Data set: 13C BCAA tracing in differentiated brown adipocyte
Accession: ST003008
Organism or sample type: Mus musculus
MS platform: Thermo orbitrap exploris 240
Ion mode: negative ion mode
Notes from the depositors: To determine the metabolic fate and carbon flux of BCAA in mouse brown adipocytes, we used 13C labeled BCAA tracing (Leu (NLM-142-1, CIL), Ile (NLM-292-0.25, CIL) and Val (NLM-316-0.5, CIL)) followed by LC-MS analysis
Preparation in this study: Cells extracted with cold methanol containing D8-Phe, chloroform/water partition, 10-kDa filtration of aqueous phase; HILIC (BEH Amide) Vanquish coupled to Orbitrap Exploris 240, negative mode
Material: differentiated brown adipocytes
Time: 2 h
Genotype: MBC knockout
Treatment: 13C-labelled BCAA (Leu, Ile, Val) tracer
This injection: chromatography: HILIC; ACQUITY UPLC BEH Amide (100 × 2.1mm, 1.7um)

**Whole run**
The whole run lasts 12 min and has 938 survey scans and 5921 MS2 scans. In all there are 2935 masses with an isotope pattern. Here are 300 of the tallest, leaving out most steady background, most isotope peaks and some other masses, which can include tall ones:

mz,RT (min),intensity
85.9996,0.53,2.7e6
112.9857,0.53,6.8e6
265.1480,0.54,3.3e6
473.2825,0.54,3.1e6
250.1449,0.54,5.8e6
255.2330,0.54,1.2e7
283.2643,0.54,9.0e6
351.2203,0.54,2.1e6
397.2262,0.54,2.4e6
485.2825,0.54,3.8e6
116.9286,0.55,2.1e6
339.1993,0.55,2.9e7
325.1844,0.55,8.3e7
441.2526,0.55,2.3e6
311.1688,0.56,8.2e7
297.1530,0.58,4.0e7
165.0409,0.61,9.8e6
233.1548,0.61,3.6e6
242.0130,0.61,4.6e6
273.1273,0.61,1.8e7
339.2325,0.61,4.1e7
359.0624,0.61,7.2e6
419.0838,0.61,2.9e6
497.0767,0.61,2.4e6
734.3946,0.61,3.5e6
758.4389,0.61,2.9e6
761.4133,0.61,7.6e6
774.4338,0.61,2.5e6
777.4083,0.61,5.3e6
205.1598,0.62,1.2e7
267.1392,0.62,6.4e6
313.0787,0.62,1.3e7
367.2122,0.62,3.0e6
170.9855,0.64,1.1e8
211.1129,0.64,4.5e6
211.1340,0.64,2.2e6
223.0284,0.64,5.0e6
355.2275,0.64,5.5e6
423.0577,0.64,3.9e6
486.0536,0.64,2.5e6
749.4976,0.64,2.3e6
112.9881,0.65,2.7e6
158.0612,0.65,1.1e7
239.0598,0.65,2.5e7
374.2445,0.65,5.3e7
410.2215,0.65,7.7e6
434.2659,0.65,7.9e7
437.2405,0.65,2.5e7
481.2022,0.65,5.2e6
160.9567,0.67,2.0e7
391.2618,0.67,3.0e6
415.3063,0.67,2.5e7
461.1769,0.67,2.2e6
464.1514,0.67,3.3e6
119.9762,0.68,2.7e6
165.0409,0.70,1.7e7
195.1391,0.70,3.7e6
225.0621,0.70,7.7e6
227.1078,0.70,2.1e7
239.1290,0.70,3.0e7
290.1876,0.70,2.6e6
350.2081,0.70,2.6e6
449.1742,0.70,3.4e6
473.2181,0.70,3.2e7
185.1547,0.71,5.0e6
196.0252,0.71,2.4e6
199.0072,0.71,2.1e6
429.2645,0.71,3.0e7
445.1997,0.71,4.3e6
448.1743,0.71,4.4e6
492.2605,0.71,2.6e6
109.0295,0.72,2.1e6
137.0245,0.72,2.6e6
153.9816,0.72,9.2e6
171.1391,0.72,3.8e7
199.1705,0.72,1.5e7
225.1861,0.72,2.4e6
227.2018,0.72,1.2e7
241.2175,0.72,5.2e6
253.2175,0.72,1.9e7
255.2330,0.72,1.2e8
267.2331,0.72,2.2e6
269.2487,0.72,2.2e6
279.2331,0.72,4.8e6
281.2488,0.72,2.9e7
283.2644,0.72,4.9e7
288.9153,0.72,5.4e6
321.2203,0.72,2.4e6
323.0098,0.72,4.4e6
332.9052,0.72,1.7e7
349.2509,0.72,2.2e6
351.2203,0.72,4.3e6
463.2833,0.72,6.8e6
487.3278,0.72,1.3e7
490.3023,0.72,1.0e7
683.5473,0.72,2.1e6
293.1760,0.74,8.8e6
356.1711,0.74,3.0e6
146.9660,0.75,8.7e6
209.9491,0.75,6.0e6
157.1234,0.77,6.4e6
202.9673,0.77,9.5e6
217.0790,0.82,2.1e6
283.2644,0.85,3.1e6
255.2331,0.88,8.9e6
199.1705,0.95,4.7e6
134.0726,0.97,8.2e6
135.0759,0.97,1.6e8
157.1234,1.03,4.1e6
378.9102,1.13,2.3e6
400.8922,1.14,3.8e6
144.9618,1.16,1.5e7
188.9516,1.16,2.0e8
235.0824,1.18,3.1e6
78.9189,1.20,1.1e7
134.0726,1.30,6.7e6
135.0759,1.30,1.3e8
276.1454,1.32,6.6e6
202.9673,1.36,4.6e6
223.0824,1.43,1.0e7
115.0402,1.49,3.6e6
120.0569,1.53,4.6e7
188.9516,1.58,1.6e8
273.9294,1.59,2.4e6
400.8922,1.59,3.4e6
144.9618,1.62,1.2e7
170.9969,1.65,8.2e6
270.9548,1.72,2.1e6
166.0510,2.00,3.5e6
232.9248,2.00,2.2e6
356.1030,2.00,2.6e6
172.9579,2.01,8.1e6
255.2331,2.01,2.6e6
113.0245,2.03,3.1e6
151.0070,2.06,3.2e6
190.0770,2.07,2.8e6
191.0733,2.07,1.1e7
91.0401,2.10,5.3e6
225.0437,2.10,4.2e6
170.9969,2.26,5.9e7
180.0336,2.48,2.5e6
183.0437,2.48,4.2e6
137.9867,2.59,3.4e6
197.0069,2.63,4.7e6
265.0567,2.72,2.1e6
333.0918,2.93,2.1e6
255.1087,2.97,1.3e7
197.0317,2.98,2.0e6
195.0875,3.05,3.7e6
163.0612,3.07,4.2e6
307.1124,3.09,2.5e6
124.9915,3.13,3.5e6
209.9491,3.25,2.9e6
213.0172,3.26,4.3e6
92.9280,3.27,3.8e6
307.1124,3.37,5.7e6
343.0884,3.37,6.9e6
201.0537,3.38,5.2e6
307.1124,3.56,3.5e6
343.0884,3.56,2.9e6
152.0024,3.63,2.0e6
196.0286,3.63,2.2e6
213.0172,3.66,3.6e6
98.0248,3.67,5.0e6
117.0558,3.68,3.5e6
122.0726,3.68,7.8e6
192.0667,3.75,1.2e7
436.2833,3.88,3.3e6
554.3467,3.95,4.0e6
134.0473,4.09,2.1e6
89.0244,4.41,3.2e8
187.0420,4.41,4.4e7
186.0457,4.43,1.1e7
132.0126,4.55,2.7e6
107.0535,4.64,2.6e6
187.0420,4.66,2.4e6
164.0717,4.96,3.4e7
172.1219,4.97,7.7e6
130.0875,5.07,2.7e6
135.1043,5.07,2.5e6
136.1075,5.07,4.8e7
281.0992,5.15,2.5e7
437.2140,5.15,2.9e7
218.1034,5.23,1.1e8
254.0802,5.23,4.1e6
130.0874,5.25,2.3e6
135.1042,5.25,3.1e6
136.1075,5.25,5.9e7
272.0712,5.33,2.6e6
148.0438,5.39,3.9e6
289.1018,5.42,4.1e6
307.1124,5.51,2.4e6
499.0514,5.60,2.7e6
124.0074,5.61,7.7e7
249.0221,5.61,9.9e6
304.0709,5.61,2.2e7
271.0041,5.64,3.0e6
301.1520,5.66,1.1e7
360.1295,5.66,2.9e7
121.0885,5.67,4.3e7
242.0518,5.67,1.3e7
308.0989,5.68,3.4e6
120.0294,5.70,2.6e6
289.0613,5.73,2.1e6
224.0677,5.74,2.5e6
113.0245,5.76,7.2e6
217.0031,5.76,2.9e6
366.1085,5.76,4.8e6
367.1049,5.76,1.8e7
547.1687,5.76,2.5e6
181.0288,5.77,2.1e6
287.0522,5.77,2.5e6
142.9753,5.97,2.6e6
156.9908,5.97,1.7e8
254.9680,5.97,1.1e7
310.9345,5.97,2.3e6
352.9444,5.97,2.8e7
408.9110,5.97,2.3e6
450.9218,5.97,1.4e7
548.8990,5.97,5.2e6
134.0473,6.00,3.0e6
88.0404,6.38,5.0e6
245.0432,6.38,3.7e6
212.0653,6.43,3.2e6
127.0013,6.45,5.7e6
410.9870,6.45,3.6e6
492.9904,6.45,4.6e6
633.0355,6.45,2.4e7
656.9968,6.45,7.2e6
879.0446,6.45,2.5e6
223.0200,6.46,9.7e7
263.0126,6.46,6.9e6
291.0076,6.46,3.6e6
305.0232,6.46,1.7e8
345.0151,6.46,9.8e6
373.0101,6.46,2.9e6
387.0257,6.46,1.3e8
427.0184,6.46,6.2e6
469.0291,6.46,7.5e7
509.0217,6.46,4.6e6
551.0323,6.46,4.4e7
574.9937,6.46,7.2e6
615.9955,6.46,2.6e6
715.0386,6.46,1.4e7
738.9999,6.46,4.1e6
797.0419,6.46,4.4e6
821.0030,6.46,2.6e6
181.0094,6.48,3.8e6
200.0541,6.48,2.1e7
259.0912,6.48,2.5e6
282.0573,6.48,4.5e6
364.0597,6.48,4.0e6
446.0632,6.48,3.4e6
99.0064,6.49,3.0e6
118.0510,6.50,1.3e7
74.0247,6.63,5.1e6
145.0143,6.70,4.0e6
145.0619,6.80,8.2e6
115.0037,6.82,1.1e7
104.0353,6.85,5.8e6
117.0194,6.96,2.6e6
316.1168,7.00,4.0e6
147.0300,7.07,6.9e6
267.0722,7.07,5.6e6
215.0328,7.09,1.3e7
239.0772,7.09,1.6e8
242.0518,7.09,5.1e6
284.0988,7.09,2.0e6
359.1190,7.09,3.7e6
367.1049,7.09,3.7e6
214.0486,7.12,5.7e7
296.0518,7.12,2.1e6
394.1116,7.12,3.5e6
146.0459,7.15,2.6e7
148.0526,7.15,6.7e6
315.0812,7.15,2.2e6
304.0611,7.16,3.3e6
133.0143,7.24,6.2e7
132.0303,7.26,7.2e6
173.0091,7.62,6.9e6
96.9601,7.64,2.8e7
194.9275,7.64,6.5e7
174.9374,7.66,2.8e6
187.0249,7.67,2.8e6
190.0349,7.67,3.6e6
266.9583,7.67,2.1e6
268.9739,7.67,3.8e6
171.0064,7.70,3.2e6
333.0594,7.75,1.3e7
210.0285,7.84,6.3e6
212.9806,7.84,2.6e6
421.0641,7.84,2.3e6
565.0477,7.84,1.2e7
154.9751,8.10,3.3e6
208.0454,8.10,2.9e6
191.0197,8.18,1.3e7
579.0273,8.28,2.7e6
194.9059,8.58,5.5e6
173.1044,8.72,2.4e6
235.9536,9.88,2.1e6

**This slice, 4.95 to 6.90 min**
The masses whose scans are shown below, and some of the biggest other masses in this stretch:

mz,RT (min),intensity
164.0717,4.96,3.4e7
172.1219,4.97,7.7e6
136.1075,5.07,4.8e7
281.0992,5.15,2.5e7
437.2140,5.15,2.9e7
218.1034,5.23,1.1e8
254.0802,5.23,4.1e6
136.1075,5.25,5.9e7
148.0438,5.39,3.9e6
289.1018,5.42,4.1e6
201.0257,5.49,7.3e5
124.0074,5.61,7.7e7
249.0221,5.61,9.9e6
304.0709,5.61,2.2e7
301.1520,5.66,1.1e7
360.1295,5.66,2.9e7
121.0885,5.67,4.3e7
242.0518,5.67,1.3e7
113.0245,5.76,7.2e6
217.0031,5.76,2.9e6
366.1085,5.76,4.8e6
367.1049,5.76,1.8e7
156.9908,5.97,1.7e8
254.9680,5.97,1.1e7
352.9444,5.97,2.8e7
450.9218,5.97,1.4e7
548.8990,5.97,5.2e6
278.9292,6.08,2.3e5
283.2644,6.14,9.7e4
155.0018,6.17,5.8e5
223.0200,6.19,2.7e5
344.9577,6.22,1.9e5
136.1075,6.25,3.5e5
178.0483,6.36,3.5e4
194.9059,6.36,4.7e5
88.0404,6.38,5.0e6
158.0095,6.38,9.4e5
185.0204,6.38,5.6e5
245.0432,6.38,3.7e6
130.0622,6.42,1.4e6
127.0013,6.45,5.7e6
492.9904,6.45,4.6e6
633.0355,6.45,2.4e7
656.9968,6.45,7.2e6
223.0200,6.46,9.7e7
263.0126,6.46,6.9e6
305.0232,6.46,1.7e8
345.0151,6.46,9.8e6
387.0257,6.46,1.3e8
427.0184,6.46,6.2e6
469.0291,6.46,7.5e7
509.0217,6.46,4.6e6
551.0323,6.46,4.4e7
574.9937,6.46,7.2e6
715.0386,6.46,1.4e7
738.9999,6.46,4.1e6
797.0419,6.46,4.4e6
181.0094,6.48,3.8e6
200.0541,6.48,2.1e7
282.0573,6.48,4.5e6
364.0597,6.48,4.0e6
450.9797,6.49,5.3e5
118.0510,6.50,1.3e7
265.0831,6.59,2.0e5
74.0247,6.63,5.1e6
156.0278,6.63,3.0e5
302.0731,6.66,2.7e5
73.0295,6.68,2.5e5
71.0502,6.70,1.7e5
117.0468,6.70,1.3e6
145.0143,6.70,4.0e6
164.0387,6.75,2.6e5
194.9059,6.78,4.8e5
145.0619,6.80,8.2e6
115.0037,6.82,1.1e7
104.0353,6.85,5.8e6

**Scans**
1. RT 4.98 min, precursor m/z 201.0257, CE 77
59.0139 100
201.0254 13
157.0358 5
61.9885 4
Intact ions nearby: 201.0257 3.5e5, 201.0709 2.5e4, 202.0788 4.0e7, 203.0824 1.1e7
Candidate ion formulas, none certain: C5H13O4S2- 0.19. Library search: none.

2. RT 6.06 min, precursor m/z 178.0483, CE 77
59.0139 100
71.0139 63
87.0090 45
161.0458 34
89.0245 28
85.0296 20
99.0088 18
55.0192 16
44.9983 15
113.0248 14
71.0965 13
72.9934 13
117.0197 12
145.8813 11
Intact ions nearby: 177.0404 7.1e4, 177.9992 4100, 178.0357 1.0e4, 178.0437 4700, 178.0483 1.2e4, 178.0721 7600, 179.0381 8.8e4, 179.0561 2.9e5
Small ions: 161.0458 C6H9O5-, 89.0245 C3H5O3-, 87.0090 C3H3O3-, 71.0139 C3H3O2-, 59.0139 C2H3O2-. Possible markers: 161.0458 (hexose fragment), 89.0245 (lactate). Formula: undetermined. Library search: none. The spectrum may be mixed.

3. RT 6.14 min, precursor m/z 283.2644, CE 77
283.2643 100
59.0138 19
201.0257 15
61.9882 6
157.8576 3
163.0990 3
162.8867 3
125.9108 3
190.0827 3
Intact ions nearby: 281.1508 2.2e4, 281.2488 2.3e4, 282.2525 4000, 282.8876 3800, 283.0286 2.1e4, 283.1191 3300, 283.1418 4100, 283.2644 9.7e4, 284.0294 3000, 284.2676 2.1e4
Ion formula probably C18H35O2-.

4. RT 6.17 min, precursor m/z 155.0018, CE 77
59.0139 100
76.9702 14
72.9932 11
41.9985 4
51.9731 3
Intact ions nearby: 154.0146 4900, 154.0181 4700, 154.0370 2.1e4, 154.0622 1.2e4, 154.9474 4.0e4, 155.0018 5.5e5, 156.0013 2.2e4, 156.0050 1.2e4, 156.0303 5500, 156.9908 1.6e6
Ion formula probably C3H7O5S-. This scan alone may not settle the call. Confidence 0.70.

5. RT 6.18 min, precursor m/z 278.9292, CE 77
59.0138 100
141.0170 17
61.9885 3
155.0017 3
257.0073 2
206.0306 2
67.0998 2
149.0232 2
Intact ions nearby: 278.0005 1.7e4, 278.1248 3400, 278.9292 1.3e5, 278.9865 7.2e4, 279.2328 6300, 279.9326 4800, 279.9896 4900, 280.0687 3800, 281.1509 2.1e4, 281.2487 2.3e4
Reads as salt cluster ion (C4H6O8ClNaK-). Confidence 0.96.

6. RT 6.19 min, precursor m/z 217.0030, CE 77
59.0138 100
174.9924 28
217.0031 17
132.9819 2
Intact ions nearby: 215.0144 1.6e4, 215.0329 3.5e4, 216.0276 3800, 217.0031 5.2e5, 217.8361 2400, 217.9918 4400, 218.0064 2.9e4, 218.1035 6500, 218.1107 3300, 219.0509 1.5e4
Neutral losses: C2H2O to 174.9924. Small ions: 59.0138 C2H3O2-. Candidate ion formulas, none certain: C4H11O6P2- 0.09. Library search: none.

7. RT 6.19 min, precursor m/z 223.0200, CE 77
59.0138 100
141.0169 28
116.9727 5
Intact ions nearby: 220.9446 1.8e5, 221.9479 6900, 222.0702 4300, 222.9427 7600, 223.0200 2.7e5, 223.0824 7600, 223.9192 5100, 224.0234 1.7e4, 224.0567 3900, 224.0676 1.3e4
Reads as salt cluster ion (C6H9O6Na2-). Confidence 0.97.

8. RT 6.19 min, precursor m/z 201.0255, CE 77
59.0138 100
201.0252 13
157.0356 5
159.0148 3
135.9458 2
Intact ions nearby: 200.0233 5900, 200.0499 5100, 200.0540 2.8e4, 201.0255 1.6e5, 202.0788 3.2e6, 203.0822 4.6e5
Candidate ion formulas, none certain: C5H13O4S2- 0.08. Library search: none.

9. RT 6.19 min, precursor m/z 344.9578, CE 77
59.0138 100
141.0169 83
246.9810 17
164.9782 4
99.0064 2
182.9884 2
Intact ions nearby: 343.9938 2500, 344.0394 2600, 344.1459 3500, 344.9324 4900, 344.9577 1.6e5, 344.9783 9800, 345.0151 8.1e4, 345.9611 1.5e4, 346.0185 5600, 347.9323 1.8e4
Neutral losses: H3PO4 to 246.9810. Small ions: 59.0138 C2H3O2-. Formula: undetermined. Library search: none.

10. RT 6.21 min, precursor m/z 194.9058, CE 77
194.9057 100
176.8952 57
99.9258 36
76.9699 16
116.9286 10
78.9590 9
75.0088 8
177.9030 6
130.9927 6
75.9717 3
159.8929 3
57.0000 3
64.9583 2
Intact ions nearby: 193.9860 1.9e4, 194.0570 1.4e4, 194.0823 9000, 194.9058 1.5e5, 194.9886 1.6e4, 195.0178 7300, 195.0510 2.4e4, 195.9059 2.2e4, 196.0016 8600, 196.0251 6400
Reads as inorganic or metal-containing ion. Confidence 0.80.

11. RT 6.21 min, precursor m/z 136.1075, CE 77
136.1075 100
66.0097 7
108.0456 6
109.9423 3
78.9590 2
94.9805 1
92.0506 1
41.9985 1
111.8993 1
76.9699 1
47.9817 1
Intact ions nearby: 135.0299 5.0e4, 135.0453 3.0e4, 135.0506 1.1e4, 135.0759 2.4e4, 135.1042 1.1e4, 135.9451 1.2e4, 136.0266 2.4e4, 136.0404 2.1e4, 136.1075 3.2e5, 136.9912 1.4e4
Formula: undetermined. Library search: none.

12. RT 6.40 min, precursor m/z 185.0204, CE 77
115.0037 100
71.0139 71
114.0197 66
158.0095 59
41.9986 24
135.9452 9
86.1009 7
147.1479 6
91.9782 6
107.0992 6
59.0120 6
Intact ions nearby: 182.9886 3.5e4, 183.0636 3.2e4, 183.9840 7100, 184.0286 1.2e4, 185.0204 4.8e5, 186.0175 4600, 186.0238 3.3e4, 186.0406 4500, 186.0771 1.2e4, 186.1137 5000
Fragment formulas: 115.0037 C4H3O4-, 71.0139 C3H3O2-. Ion C6H5N2O5-, likely [M-H]- of C6H6N2O5; structure open. Confidence 0.99. Class: Carboxylic acids and derivatives.
Structure candidates for C6H6N2O5 [M-H]-, most likely first: N#CC(=O)NC(CC(=O)O)C(=O)O (in silico), p=0.20; [C-]#[N+]C(=O)NC(CC(=O)O)C(=O)O (in silico), p=0.03; none of these, p=0.77

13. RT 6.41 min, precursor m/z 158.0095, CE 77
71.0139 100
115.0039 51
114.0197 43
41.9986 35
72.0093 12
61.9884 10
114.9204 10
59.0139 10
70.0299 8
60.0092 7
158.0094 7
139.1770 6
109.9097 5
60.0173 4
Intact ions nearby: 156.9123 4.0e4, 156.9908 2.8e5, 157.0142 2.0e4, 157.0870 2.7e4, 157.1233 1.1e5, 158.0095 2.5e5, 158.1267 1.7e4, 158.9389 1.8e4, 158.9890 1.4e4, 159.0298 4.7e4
Comes out with scan 12, whose fragments include this mass, so it may be a piece broken off in the ion source. Going by this scan only: Peaks explained: 115.0039 C4H3O4-, 114.0197 C4H4NO3-, 71.0139 C3H3O2-. Ion formula C5H4NO5-; adduct and structure open. Confidence 1.00. Class: Carboxylic acids and derivatives.

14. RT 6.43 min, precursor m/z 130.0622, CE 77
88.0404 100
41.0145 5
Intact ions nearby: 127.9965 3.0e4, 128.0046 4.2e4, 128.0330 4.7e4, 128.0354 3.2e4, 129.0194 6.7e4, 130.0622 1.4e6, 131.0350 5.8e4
Ion C4H8N3O2-, likely [M-H]- of C4H9N3O2; structure open. Confidence 0.99.
Structure candidates for C4H9N3O2 [M-H]-, most likely first: Creatine, CN(CC(=O)O)C(=N)N, p=0.42; 2-carbamimidamidopropanoic acid, CC(NC(=N)N)C(=O)O, p=0.08; none of these, p=0.50

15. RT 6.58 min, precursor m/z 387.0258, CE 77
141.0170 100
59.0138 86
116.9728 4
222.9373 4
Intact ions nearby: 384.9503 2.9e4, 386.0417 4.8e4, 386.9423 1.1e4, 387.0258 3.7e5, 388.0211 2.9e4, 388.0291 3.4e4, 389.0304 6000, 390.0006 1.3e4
Reads as salt cluster ion (C10H15O10Na4-). Confidence 0.86.

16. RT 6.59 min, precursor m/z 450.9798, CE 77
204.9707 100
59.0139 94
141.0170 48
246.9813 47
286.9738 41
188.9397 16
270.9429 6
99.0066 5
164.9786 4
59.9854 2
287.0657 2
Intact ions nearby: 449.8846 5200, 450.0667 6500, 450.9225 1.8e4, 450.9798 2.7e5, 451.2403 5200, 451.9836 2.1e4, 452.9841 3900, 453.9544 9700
Reads as inorganic or metal-containing ion. Confidence 0.80.

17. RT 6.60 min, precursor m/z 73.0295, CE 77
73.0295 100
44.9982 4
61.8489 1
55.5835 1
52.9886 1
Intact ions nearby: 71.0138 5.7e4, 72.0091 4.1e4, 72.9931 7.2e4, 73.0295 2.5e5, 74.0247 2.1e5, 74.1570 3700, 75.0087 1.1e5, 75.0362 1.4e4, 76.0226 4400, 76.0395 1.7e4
Neutral losses: C2H4 to 44.9982. Ion formula C3H5O2-; adduct and structure open. This scan alone may not settle the call. Confidence 0.98.
Structure candidates for C3H6O2 [M-H]-, most likely first: propionate, CCC(=O)O, p=0.09; Hydroxyacetone, CC(=O)CO, p=0.05; Methyl acetate, COC(C)=O, p=0.03; none of these, p=0.83

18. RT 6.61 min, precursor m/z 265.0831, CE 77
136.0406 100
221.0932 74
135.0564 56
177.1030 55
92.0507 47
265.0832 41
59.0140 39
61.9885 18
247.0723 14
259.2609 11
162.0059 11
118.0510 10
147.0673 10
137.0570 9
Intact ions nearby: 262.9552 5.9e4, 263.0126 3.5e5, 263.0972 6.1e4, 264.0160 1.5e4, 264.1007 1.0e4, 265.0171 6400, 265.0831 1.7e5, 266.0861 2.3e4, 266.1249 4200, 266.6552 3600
Ion formula C12H13N2O5-; adduct and structure open. Confidence 1.00.

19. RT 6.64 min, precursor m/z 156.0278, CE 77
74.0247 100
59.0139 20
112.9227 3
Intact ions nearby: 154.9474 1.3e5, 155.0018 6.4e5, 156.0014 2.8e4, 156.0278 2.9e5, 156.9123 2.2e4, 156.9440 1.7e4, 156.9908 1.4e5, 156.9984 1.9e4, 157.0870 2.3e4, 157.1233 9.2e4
Ion C4H7NNaO4-, likely [M-H+HCOONa]- of C3H7NO2; structure open. This ion alone may not settle the call. Confidence 0.70.

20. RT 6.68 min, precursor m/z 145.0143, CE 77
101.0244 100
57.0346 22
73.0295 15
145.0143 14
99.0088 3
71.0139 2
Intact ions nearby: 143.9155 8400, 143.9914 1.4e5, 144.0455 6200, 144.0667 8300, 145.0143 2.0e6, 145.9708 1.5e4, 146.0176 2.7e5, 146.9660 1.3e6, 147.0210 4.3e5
Assigned ions: 101.0244 C4H5O3-, 73.0295 C3H5O2-, 57.0346 C3H5O-. Ion formula C5H5O5-; adduct and structure open. Confidence 0.99.

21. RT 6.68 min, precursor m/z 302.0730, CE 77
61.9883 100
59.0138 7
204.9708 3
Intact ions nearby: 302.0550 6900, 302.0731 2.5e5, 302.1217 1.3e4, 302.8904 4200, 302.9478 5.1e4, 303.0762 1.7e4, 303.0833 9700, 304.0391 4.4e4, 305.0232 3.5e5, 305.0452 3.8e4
Small ions: 59.0138 C2H3O2-. Candidate ion formulas, none certain: C8H16NO11- 0.88. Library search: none.

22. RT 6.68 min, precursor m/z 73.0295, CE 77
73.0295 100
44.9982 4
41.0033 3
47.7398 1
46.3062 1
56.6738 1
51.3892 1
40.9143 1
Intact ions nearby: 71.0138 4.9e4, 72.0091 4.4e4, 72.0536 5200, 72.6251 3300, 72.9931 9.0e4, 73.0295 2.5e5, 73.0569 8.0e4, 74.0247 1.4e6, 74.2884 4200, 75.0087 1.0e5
Neutral losses: C2H4 to 44.9982, CH4O to 41.0033. Fragment formulas: 44.9982 CHO2-, 41.0033 C2HO-. Ion formula C3H5O2-; adduct and structure open. Confidence 1.00.
Structure candidates for C3H6O2 [M-H]-, most likely first: propionate, CCC(=O)O, p=0.28; none of these, p=0.72

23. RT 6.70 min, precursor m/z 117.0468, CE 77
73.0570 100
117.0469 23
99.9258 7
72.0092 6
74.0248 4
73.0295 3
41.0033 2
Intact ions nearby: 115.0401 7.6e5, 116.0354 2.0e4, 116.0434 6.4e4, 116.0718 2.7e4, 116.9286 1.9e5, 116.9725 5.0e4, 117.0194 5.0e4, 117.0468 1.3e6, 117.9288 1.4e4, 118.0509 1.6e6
Neutral losses: CO2 to 73.0570. Formula: undetermined. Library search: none.

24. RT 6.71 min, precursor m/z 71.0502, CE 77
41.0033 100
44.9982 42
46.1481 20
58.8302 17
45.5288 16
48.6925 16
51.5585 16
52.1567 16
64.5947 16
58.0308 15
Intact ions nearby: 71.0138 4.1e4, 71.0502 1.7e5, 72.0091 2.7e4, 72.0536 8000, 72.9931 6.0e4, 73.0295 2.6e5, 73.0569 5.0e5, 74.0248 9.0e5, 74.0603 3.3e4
Ion formula C4H7O-; adduct and structure open. Much of the strong signal is not assigned to this ion.

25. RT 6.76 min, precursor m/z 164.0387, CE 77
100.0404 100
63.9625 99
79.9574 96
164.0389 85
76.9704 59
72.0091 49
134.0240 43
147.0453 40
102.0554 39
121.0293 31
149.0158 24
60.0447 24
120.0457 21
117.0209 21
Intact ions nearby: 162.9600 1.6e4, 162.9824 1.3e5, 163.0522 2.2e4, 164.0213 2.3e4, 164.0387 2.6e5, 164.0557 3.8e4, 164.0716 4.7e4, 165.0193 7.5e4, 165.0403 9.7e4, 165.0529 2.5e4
Small ions: 100.0404 C4H6NO2-, 72.0091 C2H2NO2-. Formula: undetermined. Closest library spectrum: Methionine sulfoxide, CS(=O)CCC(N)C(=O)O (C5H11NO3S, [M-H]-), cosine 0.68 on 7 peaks; too weak to name it.

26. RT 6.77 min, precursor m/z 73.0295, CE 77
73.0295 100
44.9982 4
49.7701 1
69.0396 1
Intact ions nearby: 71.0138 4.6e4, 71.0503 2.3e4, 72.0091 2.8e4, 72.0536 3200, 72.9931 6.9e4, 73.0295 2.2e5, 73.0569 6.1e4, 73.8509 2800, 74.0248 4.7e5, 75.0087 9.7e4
Neutral losses: C2H4 to 44.9982. Ion formula C3H5O2-; adduct and structure open. This scan alone may not settle the call. Confidence 0.98.
Structure candidates for C3H6O2 [M-H]-, most likely first: propionate, CCC(=O)O, p=0.10; Hydroxyacetone, CC(=O)CO, p=0.04; Methyl acetate, COC(C)=O, p=0.03; none of these, p=0.83

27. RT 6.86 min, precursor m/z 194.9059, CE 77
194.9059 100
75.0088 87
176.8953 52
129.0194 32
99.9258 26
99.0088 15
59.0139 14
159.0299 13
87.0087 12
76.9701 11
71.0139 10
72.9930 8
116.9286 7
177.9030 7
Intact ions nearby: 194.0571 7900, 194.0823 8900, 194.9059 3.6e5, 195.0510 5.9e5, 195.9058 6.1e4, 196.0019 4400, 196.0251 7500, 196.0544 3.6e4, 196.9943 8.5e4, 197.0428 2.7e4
Reads as inorganic or metal-containing ion. This scan alone may not settle the call. Confidence 0.78. The spectrum may be mixed.

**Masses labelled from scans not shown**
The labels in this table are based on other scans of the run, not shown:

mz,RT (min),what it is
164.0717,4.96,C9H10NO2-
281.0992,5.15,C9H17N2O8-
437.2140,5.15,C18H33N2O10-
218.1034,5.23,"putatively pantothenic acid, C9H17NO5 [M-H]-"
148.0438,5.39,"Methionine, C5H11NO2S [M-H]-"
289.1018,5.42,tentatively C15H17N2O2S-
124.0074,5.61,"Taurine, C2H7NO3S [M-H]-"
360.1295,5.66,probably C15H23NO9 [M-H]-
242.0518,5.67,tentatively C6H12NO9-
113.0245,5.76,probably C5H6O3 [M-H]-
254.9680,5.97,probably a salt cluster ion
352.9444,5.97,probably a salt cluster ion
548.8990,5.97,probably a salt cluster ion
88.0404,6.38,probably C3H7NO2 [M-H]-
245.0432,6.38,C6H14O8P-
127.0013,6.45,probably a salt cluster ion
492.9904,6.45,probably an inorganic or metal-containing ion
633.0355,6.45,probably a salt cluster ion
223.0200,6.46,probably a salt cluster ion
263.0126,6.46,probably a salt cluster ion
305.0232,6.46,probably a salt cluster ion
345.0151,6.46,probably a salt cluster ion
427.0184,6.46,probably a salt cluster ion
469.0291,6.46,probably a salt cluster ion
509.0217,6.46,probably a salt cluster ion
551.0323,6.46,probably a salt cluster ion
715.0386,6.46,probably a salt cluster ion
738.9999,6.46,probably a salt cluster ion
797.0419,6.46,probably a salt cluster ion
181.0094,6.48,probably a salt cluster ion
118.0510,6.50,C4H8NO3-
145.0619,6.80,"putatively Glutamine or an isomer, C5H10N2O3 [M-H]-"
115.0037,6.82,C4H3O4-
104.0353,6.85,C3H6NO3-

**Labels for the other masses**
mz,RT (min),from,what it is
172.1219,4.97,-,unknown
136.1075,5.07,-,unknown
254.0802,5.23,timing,probably [M+Cl]- of the molecule that gives 218.1034 (putatively pantothenic acid)
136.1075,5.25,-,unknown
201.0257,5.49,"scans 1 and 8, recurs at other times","unknown (perhaps background, or a peak's tail)"
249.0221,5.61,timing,probably [2M-H]- of the molecule that gives 124.0074 (Taurine)
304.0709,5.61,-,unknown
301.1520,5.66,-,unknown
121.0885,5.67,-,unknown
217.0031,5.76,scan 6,unknown
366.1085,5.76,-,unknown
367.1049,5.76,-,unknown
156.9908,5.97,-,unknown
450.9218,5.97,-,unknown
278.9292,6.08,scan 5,probably a salt cluster ion
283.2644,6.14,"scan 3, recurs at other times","tentatively C18H35O2- (perhaps background, or a peak's tail)"
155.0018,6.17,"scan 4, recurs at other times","tentatively C3H7O5S- (perhaps background, or a peak's tail)"
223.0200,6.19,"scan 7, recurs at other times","probably a salt cluster ion (perhaps background, or a peak's tail)"
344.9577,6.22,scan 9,unknown
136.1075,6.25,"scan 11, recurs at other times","unknown (perhaps background, or a peak's tail)"
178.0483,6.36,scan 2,unknown
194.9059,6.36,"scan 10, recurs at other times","probably an inorganic or metal-containing ion (perhaps background, or a peak's tail)"
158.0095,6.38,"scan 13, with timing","C5H4NO5-, probably an in-source fragment of the molecule that gives 185.0204 (C6H6N2O5)"
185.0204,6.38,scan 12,probably C6H6N2O5 [M-H]-
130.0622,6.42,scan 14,probably C4H9N3O2 [M-H]-
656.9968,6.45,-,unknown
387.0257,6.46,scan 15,probably a salt cluster ion
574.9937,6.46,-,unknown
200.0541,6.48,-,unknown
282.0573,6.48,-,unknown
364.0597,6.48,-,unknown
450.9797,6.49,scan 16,probably an inorganic or metal-containing ion
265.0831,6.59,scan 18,C12H13N2O5-
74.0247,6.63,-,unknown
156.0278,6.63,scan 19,probably C3H7NO2 [M-H+HCOONa]-
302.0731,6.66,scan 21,unknown
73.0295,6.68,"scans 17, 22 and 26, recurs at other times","probably C3H5O2- (perhaps background, or a peak's tail)"
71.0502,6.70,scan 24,probably C4H7O- (the spectrum may be mixed)
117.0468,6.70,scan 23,unknown
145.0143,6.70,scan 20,C5H5O5-
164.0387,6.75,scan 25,unknown
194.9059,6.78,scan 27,probably an inorganic or metal-containing ion

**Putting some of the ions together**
- At 5.23 min, 2 masses probably come from one molecule, putatively pantothenic acid (C9H17NO5): 218.1034 [M-H]- and 254.0802 [M+Cl]-.
- At 5.61 min, 2 masses probably come from one molecule, Taurine (C2H7NO3S): 124.0074 [M-H]- and 249.0221 [2M-H]-.
- At 6.38 min, 2 masses probably come from one molecule, C6H6N2O5: 185.0204 [M-H]- and 158.0095 fragment.